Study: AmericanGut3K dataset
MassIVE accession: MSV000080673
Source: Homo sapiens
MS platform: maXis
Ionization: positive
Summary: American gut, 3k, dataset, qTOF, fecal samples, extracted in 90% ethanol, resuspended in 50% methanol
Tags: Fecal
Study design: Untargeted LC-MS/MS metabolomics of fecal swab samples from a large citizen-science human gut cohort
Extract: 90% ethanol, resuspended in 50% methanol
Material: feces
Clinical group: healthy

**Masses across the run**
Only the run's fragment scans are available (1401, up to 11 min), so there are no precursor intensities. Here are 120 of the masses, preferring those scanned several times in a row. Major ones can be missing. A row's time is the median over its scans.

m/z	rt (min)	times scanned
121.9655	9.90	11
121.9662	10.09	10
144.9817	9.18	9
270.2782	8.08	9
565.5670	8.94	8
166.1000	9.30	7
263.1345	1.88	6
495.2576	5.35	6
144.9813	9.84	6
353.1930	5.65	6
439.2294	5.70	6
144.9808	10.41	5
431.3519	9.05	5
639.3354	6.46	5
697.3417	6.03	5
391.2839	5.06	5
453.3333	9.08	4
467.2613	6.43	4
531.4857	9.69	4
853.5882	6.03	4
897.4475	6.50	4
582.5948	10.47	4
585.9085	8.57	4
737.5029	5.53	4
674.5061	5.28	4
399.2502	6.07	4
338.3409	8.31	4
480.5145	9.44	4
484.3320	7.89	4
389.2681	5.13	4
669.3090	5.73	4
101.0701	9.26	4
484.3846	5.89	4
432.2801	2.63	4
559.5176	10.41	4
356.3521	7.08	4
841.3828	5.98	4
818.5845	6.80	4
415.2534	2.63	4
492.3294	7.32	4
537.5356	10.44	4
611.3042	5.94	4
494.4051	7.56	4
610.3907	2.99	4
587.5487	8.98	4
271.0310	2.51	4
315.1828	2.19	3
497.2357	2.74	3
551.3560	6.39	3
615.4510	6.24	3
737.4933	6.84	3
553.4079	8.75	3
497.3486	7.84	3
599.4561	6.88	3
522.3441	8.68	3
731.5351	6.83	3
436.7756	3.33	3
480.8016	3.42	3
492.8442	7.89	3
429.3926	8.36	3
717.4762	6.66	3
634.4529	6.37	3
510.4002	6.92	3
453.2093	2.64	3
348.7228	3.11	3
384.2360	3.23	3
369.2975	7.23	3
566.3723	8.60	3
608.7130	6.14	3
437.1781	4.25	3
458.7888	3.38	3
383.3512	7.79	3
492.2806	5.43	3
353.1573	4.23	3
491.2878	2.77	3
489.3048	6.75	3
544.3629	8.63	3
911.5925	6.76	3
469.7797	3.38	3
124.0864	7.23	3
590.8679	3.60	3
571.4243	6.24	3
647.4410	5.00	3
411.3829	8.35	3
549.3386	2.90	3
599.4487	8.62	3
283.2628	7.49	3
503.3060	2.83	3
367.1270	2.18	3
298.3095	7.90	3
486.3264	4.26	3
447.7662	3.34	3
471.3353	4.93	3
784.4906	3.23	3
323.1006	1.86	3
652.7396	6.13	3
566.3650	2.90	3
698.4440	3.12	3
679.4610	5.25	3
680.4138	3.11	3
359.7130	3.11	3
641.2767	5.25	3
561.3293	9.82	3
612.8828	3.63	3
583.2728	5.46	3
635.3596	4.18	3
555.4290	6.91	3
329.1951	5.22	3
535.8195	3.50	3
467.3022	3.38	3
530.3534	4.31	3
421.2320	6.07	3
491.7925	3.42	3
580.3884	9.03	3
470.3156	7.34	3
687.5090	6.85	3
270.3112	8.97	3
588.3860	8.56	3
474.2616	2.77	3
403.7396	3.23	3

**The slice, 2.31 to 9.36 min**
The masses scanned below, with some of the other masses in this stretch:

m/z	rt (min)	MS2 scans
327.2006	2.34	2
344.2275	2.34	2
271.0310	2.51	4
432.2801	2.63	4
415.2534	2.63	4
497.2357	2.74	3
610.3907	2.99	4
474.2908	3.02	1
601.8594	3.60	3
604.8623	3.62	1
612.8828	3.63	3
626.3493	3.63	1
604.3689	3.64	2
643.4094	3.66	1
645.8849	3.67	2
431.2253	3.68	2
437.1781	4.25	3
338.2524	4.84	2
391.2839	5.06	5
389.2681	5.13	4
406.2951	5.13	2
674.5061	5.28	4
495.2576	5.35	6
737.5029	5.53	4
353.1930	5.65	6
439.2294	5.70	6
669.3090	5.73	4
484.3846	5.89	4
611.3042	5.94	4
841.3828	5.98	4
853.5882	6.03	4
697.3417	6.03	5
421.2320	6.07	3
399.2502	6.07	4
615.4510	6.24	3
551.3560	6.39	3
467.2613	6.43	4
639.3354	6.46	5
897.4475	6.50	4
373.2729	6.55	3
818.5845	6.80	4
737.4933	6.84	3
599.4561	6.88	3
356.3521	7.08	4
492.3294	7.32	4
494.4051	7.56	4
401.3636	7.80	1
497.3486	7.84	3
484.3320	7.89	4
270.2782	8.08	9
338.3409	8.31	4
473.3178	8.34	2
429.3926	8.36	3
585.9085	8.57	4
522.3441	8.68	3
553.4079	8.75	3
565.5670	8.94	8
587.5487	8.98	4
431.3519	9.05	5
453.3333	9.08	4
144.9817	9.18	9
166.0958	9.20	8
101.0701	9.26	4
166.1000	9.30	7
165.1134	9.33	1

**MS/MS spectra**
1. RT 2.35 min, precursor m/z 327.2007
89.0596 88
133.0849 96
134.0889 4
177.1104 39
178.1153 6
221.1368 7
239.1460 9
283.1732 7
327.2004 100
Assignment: C14H30O8, seen as [M+H]+; assigned to heptaethylene glycol, OCCOCCOCCOCCOCCOCCOCCO. Confidence 0.96. Likely class: Organooxygen compounds.
Structure candidates for C14H30O8 [M+H]+, most likely first:
heptaethylene glycol, OCCOCCOCCOCCOCCOCCOCCO: 0.96
something else: 0.04
Assigned peaks:
89.0596: C4H9O2+
133.0849: C6H13O3+ (loss of C8H18O5)
221.1368: C10H21O5+ (loss of C4H10O3)
283.1732: C12H27O7+ (loss of C2H4O)
327.2004: C14H31O8+ precursor

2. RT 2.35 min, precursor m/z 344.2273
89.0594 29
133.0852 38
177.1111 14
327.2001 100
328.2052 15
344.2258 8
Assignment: Appears at about the same time as scan 1, and together they fit one molecule, C14H30O8, as [M+H]+ there and [M+NH4]+ here. C14H30O8, seen as [M+NH4]+; assigned to heptaethylene glycol, OCCOCCOCCOCCOCCOCCOCCO. Confidence 0.97. Likely class: Organooxygen compounds.
Structure candidates for C14H30O8 [M+NH4]+, most likely first:
heptaethylene glycol, OCCOCCOCCOCCOCCOCCOCCO: 0.97
something else: 0.03
Assigned peaks:
89.0594: C4H9O2+
133.0852: C6H13O3+
177.1111: C8H17O4+
327.2001: C14H31O8+ (loss of NH3)
344.2258: C14H34NO8+ precursor

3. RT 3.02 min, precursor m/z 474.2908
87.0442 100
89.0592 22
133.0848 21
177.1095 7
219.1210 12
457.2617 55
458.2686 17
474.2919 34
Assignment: C20H44NO11+; most likely C20H40O11 as [M+NH4]+. No structure assigned. Confidence 0.96. Likely class: Organooxygen compounds.
Structure candidates for C20H40O11 [M+NH4]+, most likely first:
CC(=O)OCCOCCOCCOCCOCCOCCOCCOCCOCCO (in silico): 0.20
something else: 0.80
Assigned peaks:
87.0442: C4H7O2+
89.0592: C4H9O2+
133.0848: C6H13O3+
219.1210: C10H19O5+
457.2617: C20H41O11+ (loss of NH3)
474.2919: C20H44NO11+ precursor

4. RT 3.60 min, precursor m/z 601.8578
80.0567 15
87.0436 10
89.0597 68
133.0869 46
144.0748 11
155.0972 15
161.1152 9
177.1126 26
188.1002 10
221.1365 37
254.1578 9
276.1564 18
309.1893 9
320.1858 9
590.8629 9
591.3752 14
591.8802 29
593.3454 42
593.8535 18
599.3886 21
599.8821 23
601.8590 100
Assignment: Low-mass fragments fit 89.0597 C4H9O2+, 87.0436 C4H7O2+. Commonly read as 89.0597 (polyethylene glycol unit), though other structures fit. Formula: undetermined. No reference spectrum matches.

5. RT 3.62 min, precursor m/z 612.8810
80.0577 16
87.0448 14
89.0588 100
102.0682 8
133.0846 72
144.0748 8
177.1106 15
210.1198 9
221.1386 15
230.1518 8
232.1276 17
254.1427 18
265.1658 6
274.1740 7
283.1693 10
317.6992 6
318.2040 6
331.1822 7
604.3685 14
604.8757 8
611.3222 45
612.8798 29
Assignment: Low-mass fragments fit 89.0588 C4H9O2+, 87.0448 C4H7O2+. Commonly read as 89.0588 (polyethylene glycol unit), though other structures fit. Formula: undetermined. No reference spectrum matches.

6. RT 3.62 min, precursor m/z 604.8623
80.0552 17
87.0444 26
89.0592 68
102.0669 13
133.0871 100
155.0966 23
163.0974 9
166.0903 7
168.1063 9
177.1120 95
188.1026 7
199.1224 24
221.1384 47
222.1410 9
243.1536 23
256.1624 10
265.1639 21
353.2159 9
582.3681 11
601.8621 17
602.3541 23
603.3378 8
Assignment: Low-mass fragments fit 89.0592 C4H9O2+, 87.0444 C4H7O2+. Commonly read as 89.0592 (polyethylene glycol unit), though other structures fit. Formula: undetermined. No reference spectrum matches.

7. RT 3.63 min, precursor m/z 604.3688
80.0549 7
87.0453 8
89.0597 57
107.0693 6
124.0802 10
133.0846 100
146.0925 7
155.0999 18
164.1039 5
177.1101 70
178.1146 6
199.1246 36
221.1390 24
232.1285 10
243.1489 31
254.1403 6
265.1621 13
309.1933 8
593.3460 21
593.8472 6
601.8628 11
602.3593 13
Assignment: Tentative composition C30H54NO11+. This scan alone may not settle the call.

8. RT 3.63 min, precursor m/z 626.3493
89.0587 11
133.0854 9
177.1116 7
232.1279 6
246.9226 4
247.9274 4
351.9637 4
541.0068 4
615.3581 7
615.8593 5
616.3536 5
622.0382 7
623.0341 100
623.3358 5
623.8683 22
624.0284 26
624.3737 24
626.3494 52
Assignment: Tentative composition C30H53NNaO11+. This ion alone may not settle the call. Some main peaks are unassigned, so the spectrum may be mixed.

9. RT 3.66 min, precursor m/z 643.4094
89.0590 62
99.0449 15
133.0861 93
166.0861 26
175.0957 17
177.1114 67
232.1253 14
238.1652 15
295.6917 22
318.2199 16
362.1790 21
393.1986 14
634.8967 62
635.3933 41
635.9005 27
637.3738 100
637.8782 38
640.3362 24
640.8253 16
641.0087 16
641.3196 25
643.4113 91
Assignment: Low-mass fragments fit 133.0861 C6H13O3+, 99.0449 C5H7O2+, 89.0590 C4H9O2+. Commonly read as 133.0861 (polyethylene glycol unit), 89.0590 (polyethylene glycol unit), though other structures fit. Formula: undetermined. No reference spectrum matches.

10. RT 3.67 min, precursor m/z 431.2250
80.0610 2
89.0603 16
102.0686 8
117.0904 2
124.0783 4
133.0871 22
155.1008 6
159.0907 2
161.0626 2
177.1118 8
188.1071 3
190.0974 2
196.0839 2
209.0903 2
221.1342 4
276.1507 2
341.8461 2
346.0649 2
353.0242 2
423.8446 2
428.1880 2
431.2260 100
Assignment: Composition C19H36NaO9+; not identified further. This ion alone may not settle the call.

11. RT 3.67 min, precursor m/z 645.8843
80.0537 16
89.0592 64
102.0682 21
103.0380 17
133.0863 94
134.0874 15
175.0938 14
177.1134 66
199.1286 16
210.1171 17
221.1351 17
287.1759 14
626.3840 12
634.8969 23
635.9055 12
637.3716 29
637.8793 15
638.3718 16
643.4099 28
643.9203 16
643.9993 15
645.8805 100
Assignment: Low-mass fragments fit 133.0863 C6H13O3+, 103.0380 C4H7O3+, 89.0592 C4H9O2+. Commonly read as 133.0863 (polyethylene glycol unit), 89.0592 (polyethylene glycol unit), though other structures fit. Formula: undetermined. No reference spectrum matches.

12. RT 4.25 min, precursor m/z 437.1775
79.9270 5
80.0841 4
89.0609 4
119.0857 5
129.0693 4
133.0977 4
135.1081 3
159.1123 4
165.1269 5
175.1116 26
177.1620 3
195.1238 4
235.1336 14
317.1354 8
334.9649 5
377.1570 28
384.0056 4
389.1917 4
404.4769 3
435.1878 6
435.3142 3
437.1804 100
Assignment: Composition C20H30NaO9+; not identified further. Confidence 0.95.
Assigned peaks:
119.0857: C9H11+
129.0693: C10H9+
165.1269: C11H17O+
175.1116: C12H15O+
235.1336: C14H19O3+
317.1354: C16H22NaO5+ (loss of C4H8O4)
377.1570: C18H26NaO7+ (loss of C2H4O2)
437.1804: C20H30NaO9+ precursor

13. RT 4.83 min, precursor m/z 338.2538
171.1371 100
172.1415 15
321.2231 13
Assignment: Composition C16H36NO6+; not identified further. This ion alone may not settle the call. Confidence 0.98.
Assigned peaks:
171.1371: C10H19O2+

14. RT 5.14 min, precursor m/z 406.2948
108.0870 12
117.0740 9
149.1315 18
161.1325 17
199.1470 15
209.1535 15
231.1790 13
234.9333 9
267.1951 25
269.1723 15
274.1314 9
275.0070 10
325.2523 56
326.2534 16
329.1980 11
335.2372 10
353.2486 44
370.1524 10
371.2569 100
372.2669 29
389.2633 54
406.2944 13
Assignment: C24H40NO4+; most likely C24H36O4 as [M+NH4]+. No structure assigned. Confidence 0.92. Likely class: Steroids and steroid derivatives.
Structure candidates for C24H36O4 [M+NH4]+, most likely first:
3,12-Diketocholanic acid, CC(CCC(=O)O)C1CCC2C3CCC4CC(=O)CCC4(C)C3CC(=O)C12C: 0.24
3,7-Diketocholanic acid, CC(CCC(=O)O)C1CCC2C3C(=O)CC4CC(=O)CCC4(C)C3CCC12C: 0.07
7alpha-hydroxy-3-oxochol-4-en-24-oate, CC(CCC(=O)O)C1CCC2C3C(O)CC4=CC(=O)CCC4(C)C3CCC12C: 0.04
something else: 0.65
Assigned peaks:
149.1315: C11H17+
161.1325: C12H17+
199.1470: C15H19+
209.1535: C13H21O2+ (loss of C11H19NO2)
267.1951: C16H27O3+ (loss of C8H13NO)
325.2523: C23H33O+
335.2372: C24H31O+
353.2486: C24H33O2+ (loss of 2 H2O + NH3)
371.2569: C24H35O3+ (loss of H2O + NH3)
372.2669: C24H36O3+•
406.2944: C24H40NO4+ precursor

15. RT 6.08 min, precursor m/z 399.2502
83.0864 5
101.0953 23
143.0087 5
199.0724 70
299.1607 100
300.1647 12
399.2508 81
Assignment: Putatively Tri(butoxyethyl)phosphate (C18H39O7P, [M+H]+): CCCCOCCOP(=O)(OCCOCCCC)OCCOCCCC. Belongs to Organic phosphoric acids and derivatives.
Assigned peaks:
83.0864: C6H11+
101.0953: C6H13O+
199.0724: C6H16O5P+
299.1607: C12H28O6P+ (loss of C6H12O)
399.2508: C18H40O7P+ precursor

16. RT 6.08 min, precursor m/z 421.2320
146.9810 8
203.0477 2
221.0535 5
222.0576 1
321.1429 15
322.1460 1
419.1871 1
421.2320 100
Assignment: Appears at about the same time as scan 15, and together they fit one molecule, C18H39O7P, as [M+H]+ there and [M+Na]+ here. So this ion is probably C18H39NaO7P+.
Assigned peaks:
146.9810: C2H5NaO4P+
221.0535: C6H15NaO5P+
321.1429: C12H27NaO6P+ (loss of C6H12O)
421.2320: C18H39NaO7P+ precursor

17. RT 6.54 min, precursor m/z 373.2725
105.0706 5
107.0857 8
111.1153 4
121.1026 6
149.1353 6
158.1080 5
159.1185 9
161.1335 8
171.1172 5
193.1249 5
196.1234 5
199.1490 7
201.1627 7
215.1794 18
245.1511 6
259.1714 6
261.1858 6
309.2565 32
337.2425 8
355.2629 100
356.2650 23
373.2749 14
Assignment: Composition C24H37O3+; not identified further. Confidence 1.00. Likely class: Steroids and steroid derivatives.
Assigned peaks:
105.0706: C8H9+
107.0857: C8H11+
171.1172: C13H15+
201.1627: C15H21+ (loss of C9H16O3)
215.1794: C16H23+ (loss of C8H14O3)
261.1858: C17H25O2+ (loss of C7H12O)
309.2565: C23H33+ (loss of CH2O2 + H2O)
355.2629: C24H35O2+ (loss of H2O)
373.2749: C24H37O3+ precursor

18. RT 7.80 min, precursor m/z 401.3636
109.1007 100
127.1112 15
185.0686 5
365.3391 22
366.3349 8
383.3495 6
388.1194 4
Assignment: Composition C24H49O4+; not identified further. This ion alone may not settle the call. Confidence 0.90.
Assigned peaks:
109.1007: C8H13+
127.1112: C8H15O+
365.3391: C24H45O2+ (loss of 2 H2O)
383.3495: C24H47O3+ (loss of H2O)

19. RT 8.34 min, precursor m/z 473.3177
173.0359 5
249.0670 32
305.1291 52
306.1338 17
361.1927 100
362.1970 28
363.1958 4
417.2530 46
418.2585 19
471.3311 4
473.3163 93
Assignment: C29H46O3P+; most likely C29H45O3P as [M+H]+. No structure assigned. Confidence 0.94. Likely class: Benzene and substituted derivatives.
Structure candidates for C29H45O3P [M+H]+, most likely first:
CC(C)(C)c1ccc(OP(C)(=O)Oc2ccc(C(C)(C)C)cc2C(C)(C)C)c(C(C)(C)C)c1: 0.25
bis(2,4-ditert-butylphenyl) methyl phosphite, COP(Oc1ccc(C(C)(C)C)cc1C(C)(C)C)Oc1ccc(C(C)(C)C)cc1C(C)(C)C: 0.14
Cc1cc(C(C)(C)C)c(OP(O)Oc2ccc(C(C)(C)C)cc2C(C)(C)C)c(C(C)(C)C)c1: 0.11
something else: 0.50
Assigned peaks:
173.0359: C7H10O3P+
249.0670: C13H14O3P+
305.1291: C17H22O3P+ (loss of C12H24)
361.1927: C21H30O3P+ (loss of C8H16)
417.2530: C25H38O3P+ (loss of C4H8)
473.3163: C29H46O3P+ precursor

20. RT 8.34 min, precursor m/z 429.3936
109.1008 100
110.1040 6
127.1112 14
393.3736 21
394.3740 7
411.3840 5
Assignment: C26H53O4+; most likely C26H52O4 as [M+H]+. No structure assigned. Confidence 0.99. Likely class: Fatty Acyls.
Assigned peaks:
109.1008: C8H13+
127.1112: C8H15O+
393.3736: C26H49O2+ (loss of 2 H2O)
411.3840: C26H51O3+ (loss of H2O)

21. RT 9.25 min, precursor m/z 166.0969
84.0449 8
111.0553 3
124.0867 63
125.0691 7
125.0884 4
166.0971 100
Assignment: C8H12N3O+; most likely C8H11N3O as [M+H]+. No structure assigned. Confidence 0.97. Likely class: Organonitrogen compounds.
Structure candidates for C8H11N3O [M+H]+, most likely first:
N-(4,6-dimethylpyrimidin-2-yl)acetamide, CC(=O)Nc1nc(C)cc(C)n1: 0.05
N-(2,5-dimethylpyrimidin-4-yl)acetamide, CC(=O)Nc1nc(C)ncc1C (in silico): 0.05
something else: 0.90
Assigned peaks:
84.0449: C4H6NO+ (loss of C4H6N2)
111.0553: C5H7N2O+ (loss of C3H5N)
124.0867: C6H10N3+ (loss of C2H2O)
166.0971: C8H12N3O+ precursor

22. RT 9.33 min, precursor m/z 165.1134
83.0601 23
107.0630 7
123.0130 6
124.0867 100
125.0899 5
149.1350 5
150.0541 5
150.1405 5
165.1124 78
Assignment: Composition C8H13N4+; not identified further. Confidence 1.00.
Assigned peaks:
83.0601: C4H7N2+ (loss of C4H6N2)
124.0867: C6H10N3+ (loss of C2H3N)
165.1124: C8H13N4+ precursor

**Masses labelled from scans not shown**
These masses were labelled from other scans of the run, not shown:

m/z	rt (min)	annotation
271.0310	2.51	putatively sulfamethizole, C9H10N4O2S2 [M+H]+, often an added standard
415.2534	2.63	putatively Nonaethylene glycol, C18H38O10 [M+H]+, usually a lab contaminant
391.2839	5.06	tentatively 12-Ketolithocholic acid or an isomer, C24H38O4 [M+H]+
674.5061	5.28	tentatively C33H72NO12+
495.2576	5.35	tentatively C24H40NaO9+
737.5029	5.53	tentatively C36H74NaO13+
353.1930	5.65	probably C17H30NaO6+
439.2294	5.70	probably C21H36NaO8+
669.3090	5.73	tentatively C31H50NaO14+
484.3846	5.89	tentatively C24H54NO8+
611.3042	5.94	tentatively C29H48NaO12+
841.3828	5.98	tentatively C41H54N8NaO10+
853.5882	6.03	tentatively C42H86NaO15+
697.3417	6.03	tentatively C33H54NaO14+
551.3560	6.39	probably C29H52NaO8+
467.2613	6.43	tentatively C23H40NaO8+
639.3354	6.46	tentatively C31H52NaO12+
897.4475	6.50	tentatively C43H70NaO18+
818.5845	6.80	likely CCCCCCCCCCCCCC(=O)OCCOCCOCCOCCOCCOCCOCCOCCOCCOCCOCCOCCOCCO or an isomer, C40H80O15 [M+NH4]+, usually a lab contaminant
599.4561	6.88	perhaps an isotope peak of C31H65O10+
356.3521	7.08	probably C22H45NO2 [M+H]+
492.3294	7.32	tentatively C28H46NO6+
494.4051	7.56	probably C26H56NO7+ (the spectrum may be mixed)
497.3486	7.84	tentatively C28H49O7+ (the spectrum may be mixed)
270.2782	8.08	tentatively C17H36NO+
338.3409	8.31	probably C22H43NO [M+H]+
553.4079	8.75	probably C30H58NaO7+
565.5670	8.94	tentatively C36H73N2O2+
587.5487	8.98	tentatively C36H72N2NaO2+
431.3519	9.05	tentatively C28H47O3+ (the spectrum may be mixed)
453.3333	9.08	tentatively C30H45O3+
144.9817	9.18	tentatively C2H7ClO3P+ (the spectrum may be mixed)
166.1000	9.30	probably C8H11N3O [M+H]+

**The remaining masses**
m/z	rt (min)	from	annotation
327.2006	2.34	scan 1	heptaethylene glycol, C14H30O8 [M+H]+, usually a lab contaminant
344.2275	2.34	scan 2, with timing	probably [M+NH4]+ of the molecule that gives 327.2006 (heptaethylene glycol), usually a lab contaminant
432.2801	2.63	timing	probably [M+NH4]+ of the molecule that gives 415.2534 (putatively Nonaethylene glycol), usually a lab contaminant
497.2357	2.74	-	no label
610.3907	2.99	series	probably a PEG-type polymer or detergent, one of a series 44.026 Da apart in neutral mass
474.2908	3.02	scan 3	probably C20H40O11 [M+NH4]+
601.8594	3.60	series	probably a PEG-type polymer or detergent, one of a series 44.026 Da apart in neutral mass
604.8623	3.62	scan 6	no label
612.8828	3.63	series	probably a PEG-type polymer or detergent, one of a series 44.026 Da apart in neutral mass
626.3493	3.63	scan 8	tentatively C30H53NNaO11+ (the spectrum may be mixed)
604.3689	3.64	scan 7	tentatively C30H54NO11+, in a PEG-type series, so probably a contaminant
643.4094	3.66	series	probably a PEG-type polymer or detergent, one of a series 44.026 Da apart in neutral mass
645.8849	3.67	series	probably a PEG-type polymer or detergent, one of a series 44.026 Da apart in neutral mass
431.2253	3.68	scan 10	probably C19H36NaO9+
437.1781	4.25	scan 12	C20H30NaO9+
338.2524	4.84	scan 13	probably C16H36NO6+
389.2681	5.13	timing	probably [M+H]+ of the molecule that gives 406.2951 (C24H36O4)
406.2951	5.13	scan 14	probably C24H36O4 [M+NH4]+
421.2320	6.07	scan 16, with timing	probably [M+Na]+ of the molecule that gives 399.2502 (putatively Tri(butoxyethyl)phosphate), usually a lab contaminant
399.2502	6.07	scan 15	putatively Tri(butoxyethyl)phosphate, C18H39O7P [M+H]+, usually a lab contaminant
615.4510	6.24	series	probably a PEG-type polymer or detergent, one of a series 44.026 Da apart in neutral mass
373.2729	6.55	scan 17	C24H37O3+
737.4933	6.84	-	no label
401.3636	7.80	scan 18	probably C24H49O4+
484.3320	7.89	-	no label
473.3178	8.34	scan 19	probably C29H45O3P [M+H]+
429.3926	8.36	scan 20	probably C26H52O4 [M+H]+
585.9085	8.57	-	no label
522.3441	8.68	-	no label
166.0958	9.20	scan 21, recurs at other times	probably C8H11N3O [M+H]+ (perhaps background, or a peak's tail)
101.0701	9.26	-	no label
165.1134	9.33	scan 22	C8H13N4+

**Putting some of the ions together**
- At 2.34 min, 2 masses probably come from one molecule, heptaethylene glycol (C14H30O8), usually a lab contaminant: 327.2006 [M+H]+ and 344.2275 [M+NH4]+.
- At 2.63 min, 2 masses probably come from one molecule, putatively Nonaethylene glycol (C18H38O10), usually a lab contaminant: 415.2534 [M+H]+ and 432.2801 [M+NH4]+.
- At 5.13 min, 2 masses probably come from one molecule, C24H36O4: 406.2951 [M+NH4]+ and 389.2681 [M+H]+.
- At 6.07 min, 2 masses probably come from one molecule, putatively Tri(butoxyethyl)phosphate (C18H39O7P), usually a lab contaminant: 399.2502 [M+H]+ and 421.2320 [M+Na]+.